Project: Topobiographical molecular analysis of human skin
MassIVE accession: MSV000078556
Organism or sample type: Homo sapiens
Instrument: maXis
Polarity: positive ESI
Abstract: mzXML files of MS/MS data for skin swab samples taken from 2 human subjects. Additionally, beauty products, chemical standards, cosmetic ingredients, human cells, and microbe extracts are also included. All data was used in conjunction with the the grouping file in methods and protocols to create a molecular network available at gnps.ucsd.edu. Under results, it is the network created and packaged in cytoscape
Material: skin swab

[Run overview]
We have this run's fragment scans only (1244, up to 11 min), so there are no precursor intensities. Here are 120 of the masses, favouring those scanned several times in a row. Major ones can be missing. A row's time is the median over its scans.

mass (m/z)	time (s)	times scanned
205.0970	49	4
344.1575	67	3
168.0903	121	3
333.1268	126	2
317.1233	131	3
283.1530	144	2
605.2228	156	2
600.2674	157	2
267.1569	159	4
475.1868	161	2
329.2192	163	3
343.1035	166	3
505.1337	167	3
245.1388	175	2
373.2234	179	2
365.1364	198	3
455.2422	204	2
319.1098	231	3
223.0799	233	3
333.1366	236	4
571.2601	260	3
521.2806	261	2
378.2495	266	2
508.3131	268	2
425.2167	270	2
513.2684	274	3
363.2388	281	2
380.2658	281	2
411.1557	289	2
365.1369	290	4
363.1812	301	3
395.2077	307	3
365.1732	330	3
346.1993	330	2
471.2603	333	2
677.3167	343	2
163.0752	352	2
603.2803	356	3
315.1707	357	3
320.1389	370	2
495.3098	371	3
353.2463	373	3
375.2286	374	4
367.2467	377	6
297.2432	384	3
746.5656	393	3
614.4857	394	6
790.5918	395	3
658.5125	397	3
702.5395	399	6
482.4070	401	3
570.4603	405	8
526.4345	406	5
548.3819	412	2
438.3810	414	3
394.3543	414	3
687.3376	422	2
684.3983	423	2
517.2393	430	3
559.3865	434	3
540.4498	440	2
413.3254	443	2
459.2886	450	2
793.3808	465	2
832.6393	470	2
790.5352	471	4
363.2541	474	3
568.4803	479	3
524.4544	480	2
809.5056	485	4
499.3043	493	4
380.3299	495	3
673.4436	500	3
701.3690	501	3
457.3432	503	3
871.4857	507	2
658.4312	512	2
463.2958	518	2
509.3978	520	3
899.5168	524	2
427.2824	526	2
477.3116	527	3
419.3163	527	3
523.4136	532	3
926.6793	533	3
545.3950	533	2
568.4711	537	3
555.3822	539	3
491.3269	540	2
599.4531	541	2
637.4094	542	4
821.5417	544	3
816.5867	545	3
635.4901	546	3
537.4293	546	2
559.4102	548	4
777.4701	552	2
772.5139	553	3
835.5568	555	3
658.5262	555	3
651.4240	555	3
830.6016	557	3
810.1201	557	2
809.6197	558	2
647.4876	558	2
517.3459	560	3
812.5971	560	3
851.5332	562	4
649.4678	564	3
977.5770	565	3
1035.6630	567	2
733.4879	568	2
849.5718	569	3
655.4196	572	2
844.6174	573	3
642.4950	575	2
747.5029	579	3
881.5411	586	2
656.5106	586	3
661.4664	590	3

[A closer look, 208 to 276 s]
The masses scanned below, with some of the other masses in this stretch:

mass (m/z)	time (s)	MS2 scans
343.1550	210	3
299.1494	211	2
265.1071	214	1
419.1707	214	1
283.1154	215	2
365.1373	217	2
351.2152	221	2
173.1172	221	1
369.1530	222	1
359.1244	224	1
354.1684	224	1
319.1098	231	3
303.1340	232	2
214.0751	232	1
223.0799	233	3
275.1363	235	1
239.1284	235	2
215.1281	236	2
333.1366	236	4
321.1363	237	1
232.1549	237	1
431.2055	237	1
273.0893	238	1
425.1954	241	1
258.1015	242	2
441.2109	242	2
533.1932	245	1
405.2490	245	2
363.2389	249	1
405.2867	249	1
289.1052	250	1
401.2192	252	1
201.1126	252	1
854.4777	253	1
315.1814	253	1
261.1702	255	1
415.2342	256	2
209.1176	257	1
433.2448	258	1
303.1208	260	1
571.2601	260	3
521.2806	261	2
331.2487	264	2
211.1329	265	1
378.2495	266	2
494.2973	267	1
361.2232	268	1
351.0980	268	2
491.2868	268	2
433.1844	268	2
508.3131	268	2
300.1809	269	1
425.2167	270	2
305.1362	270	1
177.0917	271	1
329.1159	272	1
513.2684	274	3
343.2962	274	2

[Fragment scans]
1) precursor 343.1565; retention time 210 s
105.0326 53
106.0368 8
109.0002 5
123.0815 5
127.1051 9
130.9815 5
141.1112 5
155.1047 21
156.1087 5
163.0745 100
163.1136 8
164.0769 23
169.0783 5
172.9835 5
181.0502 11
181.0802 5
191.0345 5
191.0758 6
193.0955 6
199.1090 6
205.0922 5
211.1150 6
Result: [M+H]+ of C20H22O5; probably Di(propylene glycol) dibenzoate, CC(COCC(C)OC(=O)c1ccccc1)OC(=O)c1ccccc1 or a near isomer. Estimated probability 0.75. Likely class: Benzene and substituted derivatives.
Chance of each structure for C20H22O5 [M+H]+:
- Di(propylene glycol) dibenzoate, CC(COCC(C)OC(=O)c1ccccc1)OC(=O)c1ccccc1, p=45%
- 3-(3-benzoyloxypropoxy)propyl benzoate, O=C(OCCCOCCCOC(=O)c1ccccc1)c1ccccc1, p=8%
- 2-(2-benzoyloxypropoxy)propyl benzoate, CC(COC(=O)c1ccccc1)OCC(C)OC(=O)c1ccccc1, p=7%
- other, p=40%
Annotated peaks:
- 105.0326 = C7H5O+
- 123.0815 = C8H11O+
- 155.1047 = C9H15O2+
- 163.0745 = C10H11O2+
- 181.0502 = C9H9O4+
- 191.0345 = C10H7O4+
- 199.1090 = C14H15O+

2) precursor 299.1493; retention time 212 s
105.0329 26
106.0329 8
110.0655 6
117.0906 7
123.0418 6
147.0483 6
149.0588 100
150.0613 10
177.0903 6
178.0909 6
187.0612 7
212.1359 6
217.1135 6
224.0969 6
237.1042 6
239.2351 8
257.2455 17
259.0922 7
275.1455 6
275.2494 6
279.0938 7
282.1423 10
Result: Best ion formula, uncertain: C15H23O6+. Estimated probability 0.58.
Chance of each structure for C15H22O6 [M+H]+:
- 2-[2-[2-(2-hydroxyethoxy)ethoxy]ethoxy]ethyl benzoate, O=C(OCCOCCOCCOCCO)c1ccccc1, p=48%
- other, p=52%
Annotated peaks:
- 105.0329 = C7H5O+
- 117.0906 = C6H13O2+
- 123.0418 = C7H7O2+
- 149.0588 = C9H9O2+
- 187.0612 = C8H11O5+

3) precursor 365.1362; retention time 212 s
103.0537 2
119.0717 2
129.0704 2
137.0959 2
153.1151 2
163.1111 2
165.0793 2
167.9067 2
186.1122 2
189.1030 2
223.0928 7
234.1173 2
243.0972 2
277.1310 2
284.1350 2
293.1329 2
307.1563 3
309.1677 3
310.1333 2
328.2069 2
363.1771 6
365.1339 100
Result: Best ion formula, uncertain: C20H22NaO5+. Another ion of the same compound would help confirm this.

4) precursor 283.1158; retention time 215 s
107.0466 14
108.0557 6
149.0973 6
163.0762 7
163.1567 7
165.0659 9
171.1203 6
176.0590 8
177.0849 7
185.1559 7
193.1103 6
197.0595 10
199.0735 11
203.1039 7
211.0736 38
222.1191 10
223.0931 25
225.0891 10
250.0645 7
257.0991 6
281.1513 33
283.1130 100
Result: Best ion formula, uncertain: C14H19O6+. Another ion of the same compound would help confirm this.

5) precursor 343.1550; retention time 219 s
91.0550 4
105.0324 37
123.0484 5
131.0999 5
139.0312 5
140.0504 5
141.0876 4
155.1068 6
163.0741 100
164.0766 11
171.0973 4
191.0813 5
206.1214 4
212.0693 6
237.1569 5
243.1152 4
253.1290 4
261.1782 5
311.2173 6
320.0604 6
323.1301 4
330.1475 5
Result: Tentatively Di(propylene glycol) dibenzoate, CC(COCC(C)OC(=O)c1ccccc1)OC(=O)c1ccccc1 (C20H22O5, [M+H]+). Estimated probability 0.52.
Chance of each structure for C20H22O5 [M+H]+:
- Di(propylene glycol) dibenzoate, CC(COCC(C)OC(=O)c1ccccc1)OC(=O)c1ccccc1, p=52%
- 2-(2-benzoyloxypropoxy)propyl benzoate, CC(COC(=O)c1ccccc1)OCC(C)OC(=O)c1ccccc1, p=8%
- 3-(3-benzoyloxypropoxy)propyl benzoate, O=C(OCCCOCCCOC(=O)c1ccccc1)c1ccccc1, p=6%
- other, p=34%
Annotated peaks:
- 91.0550 = C7H7+
- 105.0324 = C7H5O+
- 155.1068 = C9H15O2+
- 163.0741 = C10H11O2+
- 243.1152 = C19H15+

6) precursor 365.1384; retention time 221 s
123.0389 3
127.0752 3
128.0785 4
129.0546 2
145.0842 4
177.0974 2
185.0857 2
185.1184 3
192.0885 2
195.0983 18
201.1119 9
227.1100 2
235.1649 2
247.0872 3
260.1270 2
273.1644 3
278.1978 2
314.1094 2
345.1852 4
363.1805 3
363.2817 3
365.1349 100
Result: Best ion formula, uncertain: C20H22NaO5+. Another ion of the same compound would help confirm this.

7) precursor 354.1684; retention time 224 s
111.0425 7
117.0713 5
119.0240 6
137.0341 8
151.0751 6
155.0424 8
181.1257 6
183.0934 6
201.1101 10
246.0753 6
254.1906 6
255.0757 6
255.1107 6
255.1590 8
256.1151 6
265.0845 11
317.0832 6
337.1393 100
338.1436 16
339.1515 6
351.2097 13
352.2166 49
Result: Best ion formula, uncertain: C19H25NNaO4+. Another ion of the same compound would help confirm this. Estimated probability 0.64.
Annotated peaks:
- 151.0751 = C9H11O2+
- 246.0753 = C13H12NO4+
- 255.1590 = C14H23O4+ (C5H2NNa lost)
- 337.1393 = C19H22NaO4+ (NH3 lost)

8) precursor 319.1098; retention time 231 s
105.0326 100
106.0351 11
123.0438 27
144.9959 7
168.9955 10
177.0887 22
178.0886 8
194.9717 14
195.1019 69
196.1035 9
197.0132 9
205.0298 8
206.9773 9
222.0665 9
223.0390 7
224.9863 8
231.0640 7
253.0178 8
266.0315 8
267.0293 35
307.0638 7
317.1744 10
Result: Reads as calcium adduct ion (CaC12H24N2O3Cl+). Estimated probability 0.54.

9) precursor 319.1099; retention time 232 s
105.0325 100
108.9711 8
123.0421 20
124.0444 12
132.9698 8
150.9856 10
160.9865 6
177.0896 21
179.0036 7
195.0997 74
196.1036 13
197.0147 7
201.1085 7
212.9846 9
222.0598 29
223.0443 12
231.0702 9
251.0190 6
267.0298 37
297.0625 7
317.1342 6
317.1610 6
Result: Reads as calcium adduct ion (CaC12H24N2O3Cl+). Estimated probability 0.54.

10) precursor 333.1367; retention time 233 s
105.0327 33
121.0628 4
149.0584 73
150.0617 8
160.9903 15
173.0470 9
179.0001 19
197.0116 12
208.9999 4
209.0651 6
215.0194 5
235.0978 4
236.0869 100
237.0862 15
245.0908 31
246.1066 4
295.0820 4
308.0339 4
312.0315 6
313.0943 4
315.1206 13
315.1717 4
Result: Reads as calcium adduct ion (CaC17H25O4+). Estimated probability 0.50.

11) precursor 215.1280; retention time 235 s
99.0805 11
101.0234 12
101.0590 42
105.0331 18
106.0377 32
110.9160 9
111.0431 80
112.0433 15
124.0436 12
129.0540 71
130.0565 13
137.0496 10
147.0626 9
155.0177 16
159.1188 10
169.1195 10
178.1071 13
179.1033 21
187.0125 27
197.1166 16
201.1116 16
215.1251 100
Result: Best ion formula, uncertain: C11H19O4+. Estimated probability 0.84.
Annotated peaks:
- 99.0805 = C6H11O+
- 101.0234 = C4H5O3+
- 101.0590 = C5H9O2+
- 105.0331 = C7H5O+
- 111.0431 = C6H7O2+
- 129.0540 = C6H9O3+ (C5H10O lost)
- 147.0626 = C6H11O4+ (C5H8 lost)
- 169.1195 = C10H17O2+ (CH2O2 lost)
- 197.1166 = C11H17O3+ (H2O lost)
- 201.1116 = C10H17O4+ (CH2 lost)
- 215.1251 = C11H19O4+ (precursor)

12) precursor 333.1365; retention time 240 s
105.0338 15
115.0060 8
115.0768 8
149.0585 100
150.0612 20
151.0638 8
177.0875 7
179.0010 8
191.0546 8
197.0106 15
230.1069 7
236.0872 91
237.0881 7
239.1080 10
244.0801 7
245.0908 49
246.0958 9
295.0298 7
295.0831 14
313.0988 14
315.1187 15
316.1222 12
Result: Reads as calcium adduct ion (CaC17H25O4+). Estimated probability 0.50.

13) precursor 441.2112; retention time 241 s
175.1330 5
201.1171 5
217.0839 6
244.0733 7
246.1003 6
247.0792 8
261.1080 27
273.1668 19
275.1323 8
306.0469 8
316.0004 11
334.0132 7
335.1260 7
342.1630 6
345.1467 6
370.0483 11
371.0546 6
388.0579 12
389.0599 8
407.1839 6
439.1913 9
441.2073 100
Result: Best ion formula, uncertain: C20H34NaO9+. Another ion of the same compound would help confirm this.

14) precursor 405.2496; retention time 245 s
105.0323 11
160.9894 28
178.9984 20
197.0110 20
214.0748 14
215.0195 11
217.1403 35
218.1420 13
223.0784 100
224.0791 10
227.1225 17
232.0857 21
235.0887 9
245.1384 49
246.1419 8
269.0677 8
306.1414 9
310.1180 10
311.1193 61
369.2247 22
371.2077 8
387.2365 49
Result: Best ion formula, uncertain: C20H37O8+.
Annotated peaks:
- 105.0323 = C7H5O+
- 217.1403 = C11H21O4+
- 223.0784 = C8H15O7+
- 245.1384 = C12H21O5+
- 369.2247 = C20H33O6+ (2 H2O lost)
- 371.2077 = C19H31O7+
- 387.2365 = C20H35O7+ (H2O lost)

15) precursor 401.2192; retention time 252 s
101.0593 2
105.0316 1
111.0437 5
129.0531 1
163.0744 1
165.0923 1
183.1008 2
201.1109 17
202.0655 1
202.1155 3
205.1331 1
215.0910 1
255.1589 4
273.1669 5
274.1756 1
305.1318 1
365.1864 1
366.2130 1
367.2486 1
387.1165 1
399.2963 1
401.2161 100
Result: Best ion formula, uncertain: C20H33O8+. Estimated probability 0.86. Likely class: Carboxylic acids and derivatives.
Annotated peaks:
- 101.0593 = C5H9O2+
- 105.0316 = C7H5O+
- 111.0437 = C6H7O2+
- 129.0531 = C6H9O3+
- 163.0744 = C10H11O2+
- 183.1008 = C10H15O3+
- 201.1109 = C10H17O4+
- 255.1589 = C14H23O4+
- 273.1669 = C14H25O5+
- 401.2161 = C20H33O8+ (precursor)

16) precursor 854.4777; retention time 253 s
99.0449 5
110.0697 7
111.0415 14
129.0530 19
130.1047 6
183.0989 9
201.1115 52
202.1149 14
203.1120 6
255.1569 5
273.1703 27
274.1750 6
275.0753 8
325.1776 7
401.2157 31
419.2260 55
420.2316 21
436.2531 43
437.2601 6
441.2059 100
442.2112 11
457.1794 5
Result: Tentatively (AA-BD)2 linear, O=C(O)CCCCC(=O)OCCCCOC(=O)CCCCC(=O)OCCCCO or a related isomer (C20H34O9, [2M+NH4]+). Another ion of the same compound would help confirm this. Estimated probability 0.66.
Annotated peaks:
- 99.0449 = C5H7O2+
- 111.0415 = C6H7O2+
- 129.0530 = C6H9O3+
- 183.0989 = C10H15O3+
- 201.1115 = C10H17O4+
- 255.1569 = C14H23O4+
- 273.1703 = C14H25O5+
- 275.0753 = C11H15O8+
- 325.1776 = C21H25O3+
- 401.2157 = C20H33O8+
- 419.2260 = C20H35O9+
- 436.2531 = C20H38NO9+

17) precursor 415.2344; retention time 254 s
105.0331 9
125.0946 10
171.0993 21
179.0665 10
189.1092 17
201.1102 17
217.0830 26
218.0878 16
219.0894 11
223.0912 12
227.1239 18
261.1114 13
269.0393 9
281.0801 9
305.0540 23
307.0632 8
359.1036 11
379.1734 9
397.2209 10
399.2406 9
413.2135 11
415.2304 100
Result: Best ion formula, uncertain: C21H35O8+. Another ion of the same compound would help confirm this.

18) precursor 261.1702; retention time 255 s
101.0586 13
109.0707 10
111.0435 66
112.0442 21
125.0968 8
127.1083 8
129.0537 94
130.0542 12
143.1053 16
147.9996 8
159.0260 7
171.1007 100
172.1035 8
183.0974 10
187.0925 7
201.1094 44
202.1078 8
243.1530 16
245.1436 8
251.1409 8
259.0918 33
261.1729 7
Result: C13H25O5+; most likely C13H24O5 as [M+H]+. No structure assigned. Estimated probability 0.75.
Chance of each structure for C13H24O5 [M+H]+:
- 6-(7-hydroxyheptoxy)-6-oxohexanoic acid, O=C(O)CCCCC(=O)OCCCCCCCO, p=44%
- 6-(5-hydroxyheptoxy)-6-oxohexanoic acid, CCC(O)CCCCOC(=O)CCCCC(=O)O, p=4%
- 6-(6-hydroxyheptoxy)-6-oxohexanoic acid, CC(O)CCCCCOC(=O)CCCCC(=O)O, p=4%
- other, p=48%
Annotated peaks:
- 101.0586 = C5H9O2+
- 111.0435 = C6H7O2+
- 125.0968 = C8H13O+
- 129.0537 = C6H9O3+
- 143.1053 = C8H15O2+
- 171.1007 = C9H15O3+ (C4H10O2 lost)
- 201.1094 = C10H17O4+ (C3H8O lost)

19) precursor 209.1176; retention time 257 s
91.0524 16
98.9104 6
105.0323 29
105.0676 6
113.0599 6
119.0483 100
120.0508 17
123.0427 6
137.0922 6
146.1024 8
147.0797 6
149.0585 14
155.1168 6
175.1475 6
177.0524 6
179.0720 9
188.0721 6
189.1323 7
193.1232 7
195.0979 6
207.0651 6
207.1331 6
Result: Best ion formula, uncertain: C12H17O3+. Estimated probability 0.87.
Chance of each structure for C12H16O3 [M+H]+:
- Isoelemicin, CC=Cc1cc(OC)c(OC)c(OC)c1, p=11%
- other, p=89%
Annotated peaks:
- 91.0524 = C7H7+
- 105.0323 = C7H5O+
- 105.0676 = C8H9+
- 113.0599 = C6H9O2+ (C6H8O lost)
- 119.0483 = C8H7O+ (C4H10O2 lost)
- 123.0427 = C7H7O2+ (C5H10O lost)
- 147.0797 = C10H11O+ (C2H6O2 lost)
- 149.0585 = C9H9O2+ (C3H8O lost)

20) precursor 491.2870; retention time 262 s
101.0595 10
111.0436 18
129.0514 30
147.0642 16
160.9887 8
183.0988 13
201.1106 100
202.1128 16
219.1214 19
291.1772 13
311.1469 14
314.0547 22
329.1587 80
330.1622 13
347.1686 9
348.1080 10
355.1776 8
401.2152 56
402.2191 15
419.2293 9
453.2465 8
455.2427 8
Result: [M+H]+ of C24H42O10, probably O=C(CCCCC(=O)OCCCCOC(=O)CCCCC(=O)OCCCCO)OCCCCO. Estimated probability 0.72.
Chance of each structure for C24H42O10 [M+H]+:
- O=C(CCCCC(=O)OCCCCOC(=O)CCCCC(=O)OCCCCO)OCCCCO, p=72%
- other, p=28%
Annotated peaks:
- 101.0595 = C5H9O2+
- 111.0436 = C6H7O2+
- 147.0642 = C6H11O4+
- 183.0988 = C10H15O3+
- 201.1106 = C10H17O4+ (piece *C(=O)CCCCC(=O)OCCCCO)
- 219.1214 = C10H19O5+ (piece *OC(=O)CCCCC(=O)OCCCCO)
- 291.1772 = C14H27O6+ (piece *OCCCCOC(=O)CCCCC(=O)OCCCCO)
- 329.1587 = C16H25O7+
- 347.1686 = C16H27O8+
- 401.2152 = C20H33O8+ (piece *C(=O)CCCCC(=O)OCCCCOC(=O)CCCCC(=O)OCCCCO)
- 419.2293 = C20H35O9+ (piece *OC(=O)CCCCC(=O)OCCCCOC(=O)CCCCC(=O)OCCCCO)

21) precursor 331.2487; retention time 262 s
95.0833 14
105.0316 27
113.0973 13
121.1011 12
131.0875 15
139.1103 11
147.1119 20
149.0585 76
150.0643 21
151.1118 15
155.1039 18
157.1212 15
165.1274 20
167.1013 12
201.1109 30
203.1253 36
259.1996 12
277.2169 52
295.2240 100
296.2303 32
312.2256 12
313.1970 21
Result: Best ion formula, uncertain: C18H35O5+. Estimated probability 0.58. Likely class: Fatty Acyls.
Annotated peaks:
- 95.0833 = C7H11+
- 105.0316 = C7H5O+
- 113.0973 = C7H13O+
- 121.1011 = C9H13+
- 139.1103 = C9H15O+
- 149.0585 = C9H9O2+
- 151.1118 = C10H15O+
- 155.1039 = C9H15O2+
- 157.1212 = C9H17O2+
- 165.1274 = C11H17O+
- 201.1109 = C10H17O4+
- 203.1253 = C10H19O4+
- 277.2169 = C18H29O2+ (3 H2O lost)
- 295.2240 = C18H31O3+ (2 H2O lost)

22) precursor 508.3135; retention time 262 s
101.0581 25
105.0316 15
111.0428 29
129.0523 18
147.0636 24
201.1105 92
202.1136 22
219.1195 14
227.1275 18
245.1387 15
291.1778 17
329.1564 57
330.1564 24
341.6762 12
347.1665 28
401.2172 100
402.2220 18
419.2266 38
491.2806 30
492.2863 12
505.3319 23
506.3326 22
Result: Appears at about the same time as scan 20, and together they fit one molecule, C24H42O10, as [M+H]+ there and [M+NH4]+ here. That would make the ion C24H46NO10+.
Annotated peaks:
- 101.0581 = C5H9O2+
- 105.0316 = C7H5O+
- 111.0428 = C6H7O2+
- 129.0523 = C6H9O3+
- 147.0636 = C6H11O4+
- 201.1105 = C10H17O4+
- 219.1195 = C10H19O5+
- 227.1275 = C12H19O4+
- 245.1387 = C12H21O5+
- 291.1778 = C14H27O6+
- 347.1665 = C16H27O8+
- 419.2266 = C20H35O9+ (C4H11NO lost)
- 491.2806 = C24H43O10+ (NH3 lost)

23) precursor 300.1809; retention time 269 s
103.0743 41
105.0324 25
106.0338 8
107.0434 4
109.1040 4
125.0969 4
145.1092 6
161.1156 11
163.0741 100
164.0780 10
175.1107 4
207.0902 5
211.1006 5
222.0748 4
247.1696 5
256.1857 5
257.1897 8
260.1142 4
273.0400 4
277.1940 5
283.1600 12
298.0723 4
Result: Best ion formula, uncertain: C15H26NO5+. Estimated probability 0.64.
Annotated peaks:
- 103.0743 = C5H11O2+
- 105.0324 = C7H5O+
- 125.0969 = C8H13O+
- 161.1156 = C8H17O3+
- 163.0741 = C10H11O2+
- 175.1107 = C12H15O+

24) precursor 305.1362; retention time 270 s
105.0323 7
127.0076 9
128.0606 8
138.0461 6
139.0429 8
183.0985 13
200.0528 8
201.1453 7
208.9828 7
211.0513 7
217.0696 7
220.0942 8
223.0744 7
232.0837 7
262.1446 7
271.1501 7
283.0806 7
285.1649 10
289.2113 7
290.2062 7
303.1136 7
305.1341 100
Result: Best ion formula, uncertain: C15H22NaO5+.

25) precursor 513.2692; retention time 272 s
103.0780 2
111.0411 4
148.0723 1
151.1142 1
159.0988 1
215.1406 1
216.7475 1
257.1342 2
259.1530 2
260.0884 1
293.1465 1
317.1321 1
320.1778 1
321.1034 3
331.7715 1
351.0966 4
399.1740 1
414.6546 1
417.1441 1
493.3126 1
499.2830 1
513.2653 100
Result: Best ion formula, uncertain: C24H42NaO10+. Another ion of the same compound would help confirm this.

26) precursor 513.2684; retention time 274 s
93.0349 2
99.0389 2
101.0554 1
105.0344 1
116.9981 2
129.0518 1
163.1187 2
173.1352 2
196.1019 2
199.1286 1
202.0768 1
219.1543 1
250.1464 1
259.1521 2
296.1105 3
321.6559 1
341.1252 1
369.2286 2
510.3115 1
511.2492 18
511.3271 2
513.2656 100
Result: The ion is C24H42NaO10+. Another ion of the same compound would help confirm this.

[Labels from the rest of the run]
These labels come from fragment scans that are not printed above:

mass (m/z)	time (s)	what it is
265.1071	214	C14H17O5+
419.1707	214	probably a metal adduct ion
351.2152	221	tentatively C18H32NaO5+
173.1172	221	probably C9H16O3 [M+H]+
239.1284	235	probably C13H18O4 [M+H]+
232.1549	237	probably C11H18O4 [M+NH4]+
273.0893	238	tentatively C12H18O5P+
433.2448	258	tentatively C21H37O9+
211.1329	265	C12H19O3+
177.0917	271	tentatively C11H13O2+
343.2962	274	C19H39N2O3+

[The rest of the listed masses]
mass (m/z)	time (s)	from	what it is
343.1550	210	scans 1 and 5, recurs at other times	likely Di(propylene glycol) dibenzoate or an isomer, C20H22O5 [M+H]+, usually a lab contaminant (perhaps background, or a peak's tail)
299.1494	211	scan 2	tentatively C15H23O6+
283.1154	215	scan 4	tentatively C14H19O6+
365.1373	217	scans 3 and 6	tentatively C20H22NaO5+
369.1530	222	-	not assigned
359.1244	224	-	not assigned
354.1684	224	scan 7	tentatively C19H25NNaO4+
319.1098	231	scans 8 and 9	probably a calcium adduct ion
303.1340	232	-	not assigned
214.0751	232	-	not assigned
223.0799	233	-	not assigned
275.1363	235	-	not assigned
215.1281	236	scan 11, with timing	probably [M+H]+ of the molecule that gives 232.1549 (C11H18O4)
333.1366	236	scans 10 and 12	probably a calcium adduct ion
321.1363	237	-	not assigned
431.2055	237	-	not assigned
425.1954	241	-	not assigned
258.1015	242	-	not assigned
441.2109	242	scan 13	tentatively C20H34NaO9+
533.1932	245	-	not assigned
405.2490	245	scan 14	tentatively C20H37O8+
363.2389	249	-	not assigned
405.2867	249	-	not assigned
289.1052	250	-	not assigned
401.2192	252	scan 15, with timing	probably [M+H-H2O]+ of the molecule that gives 854.4777 (tentatively (AA-BD)2 linear or an isomer), usually a lab contaminant
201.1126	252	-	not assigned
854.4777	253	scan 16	tentatively (AA-BD)2 linear or an isomer, C20H34O9 [2M+NH4]+, usually a lab contaminant
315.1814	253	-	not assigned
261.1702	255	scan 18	probably C13H24O5 [M+H]+
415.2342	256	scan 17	tentatively C21H35O8+
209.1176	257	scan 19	tentatively C12H17O3+
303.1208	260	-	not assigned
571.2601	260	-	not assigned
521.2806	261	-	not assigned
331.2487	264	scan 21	tentatively C18H35O5+
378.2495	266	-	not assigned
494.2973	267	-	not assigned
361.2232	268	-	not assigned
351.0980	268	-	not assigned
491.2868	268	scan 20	likely O=C(CCCCC(=O)OCCCCOC(=O)CCCCC(=O)OCCCCO)OCCCCO, C24H42O10 [M+H]+, usually a lab contaminant
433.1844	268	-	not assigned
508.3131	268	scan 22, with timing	probably [M+NH4]+ of the molecule that gives 491.2868 (C24H42O10), usually a lab contaminant
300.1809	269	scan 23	tentatively C15H26NO5+
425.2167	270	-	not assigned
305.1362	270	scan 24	tentatively C15H22NaO5+
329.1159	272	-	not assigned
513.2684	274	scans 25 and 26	tentatively C24H42NaO10+

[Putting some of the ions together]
- At 237 s, 2 masses probably come from one molecule, C11H18O4: 232.1549 [M+NH4]+ and 215.1281 [M+H]+.
- At 253 s, 2 masses probably come from one molecule, tentatively (AA-BD)2 linear or an isomer (C20H34O9), usually a lab contaminant: 854.4777 [2M+NH4]+ and 401.2192 [M+H-H2O]+.
- At 268 s, 2 masses probably come from one molecule, likely O=C(CCCCC(=O)OCCCCOC(=O)CCCCC(=O)OCCCCO)OCCCCO (C24H42O10), usually a lab contaminant: 491.2868 [M+H]+ and 508.3131 [M+NH4]+.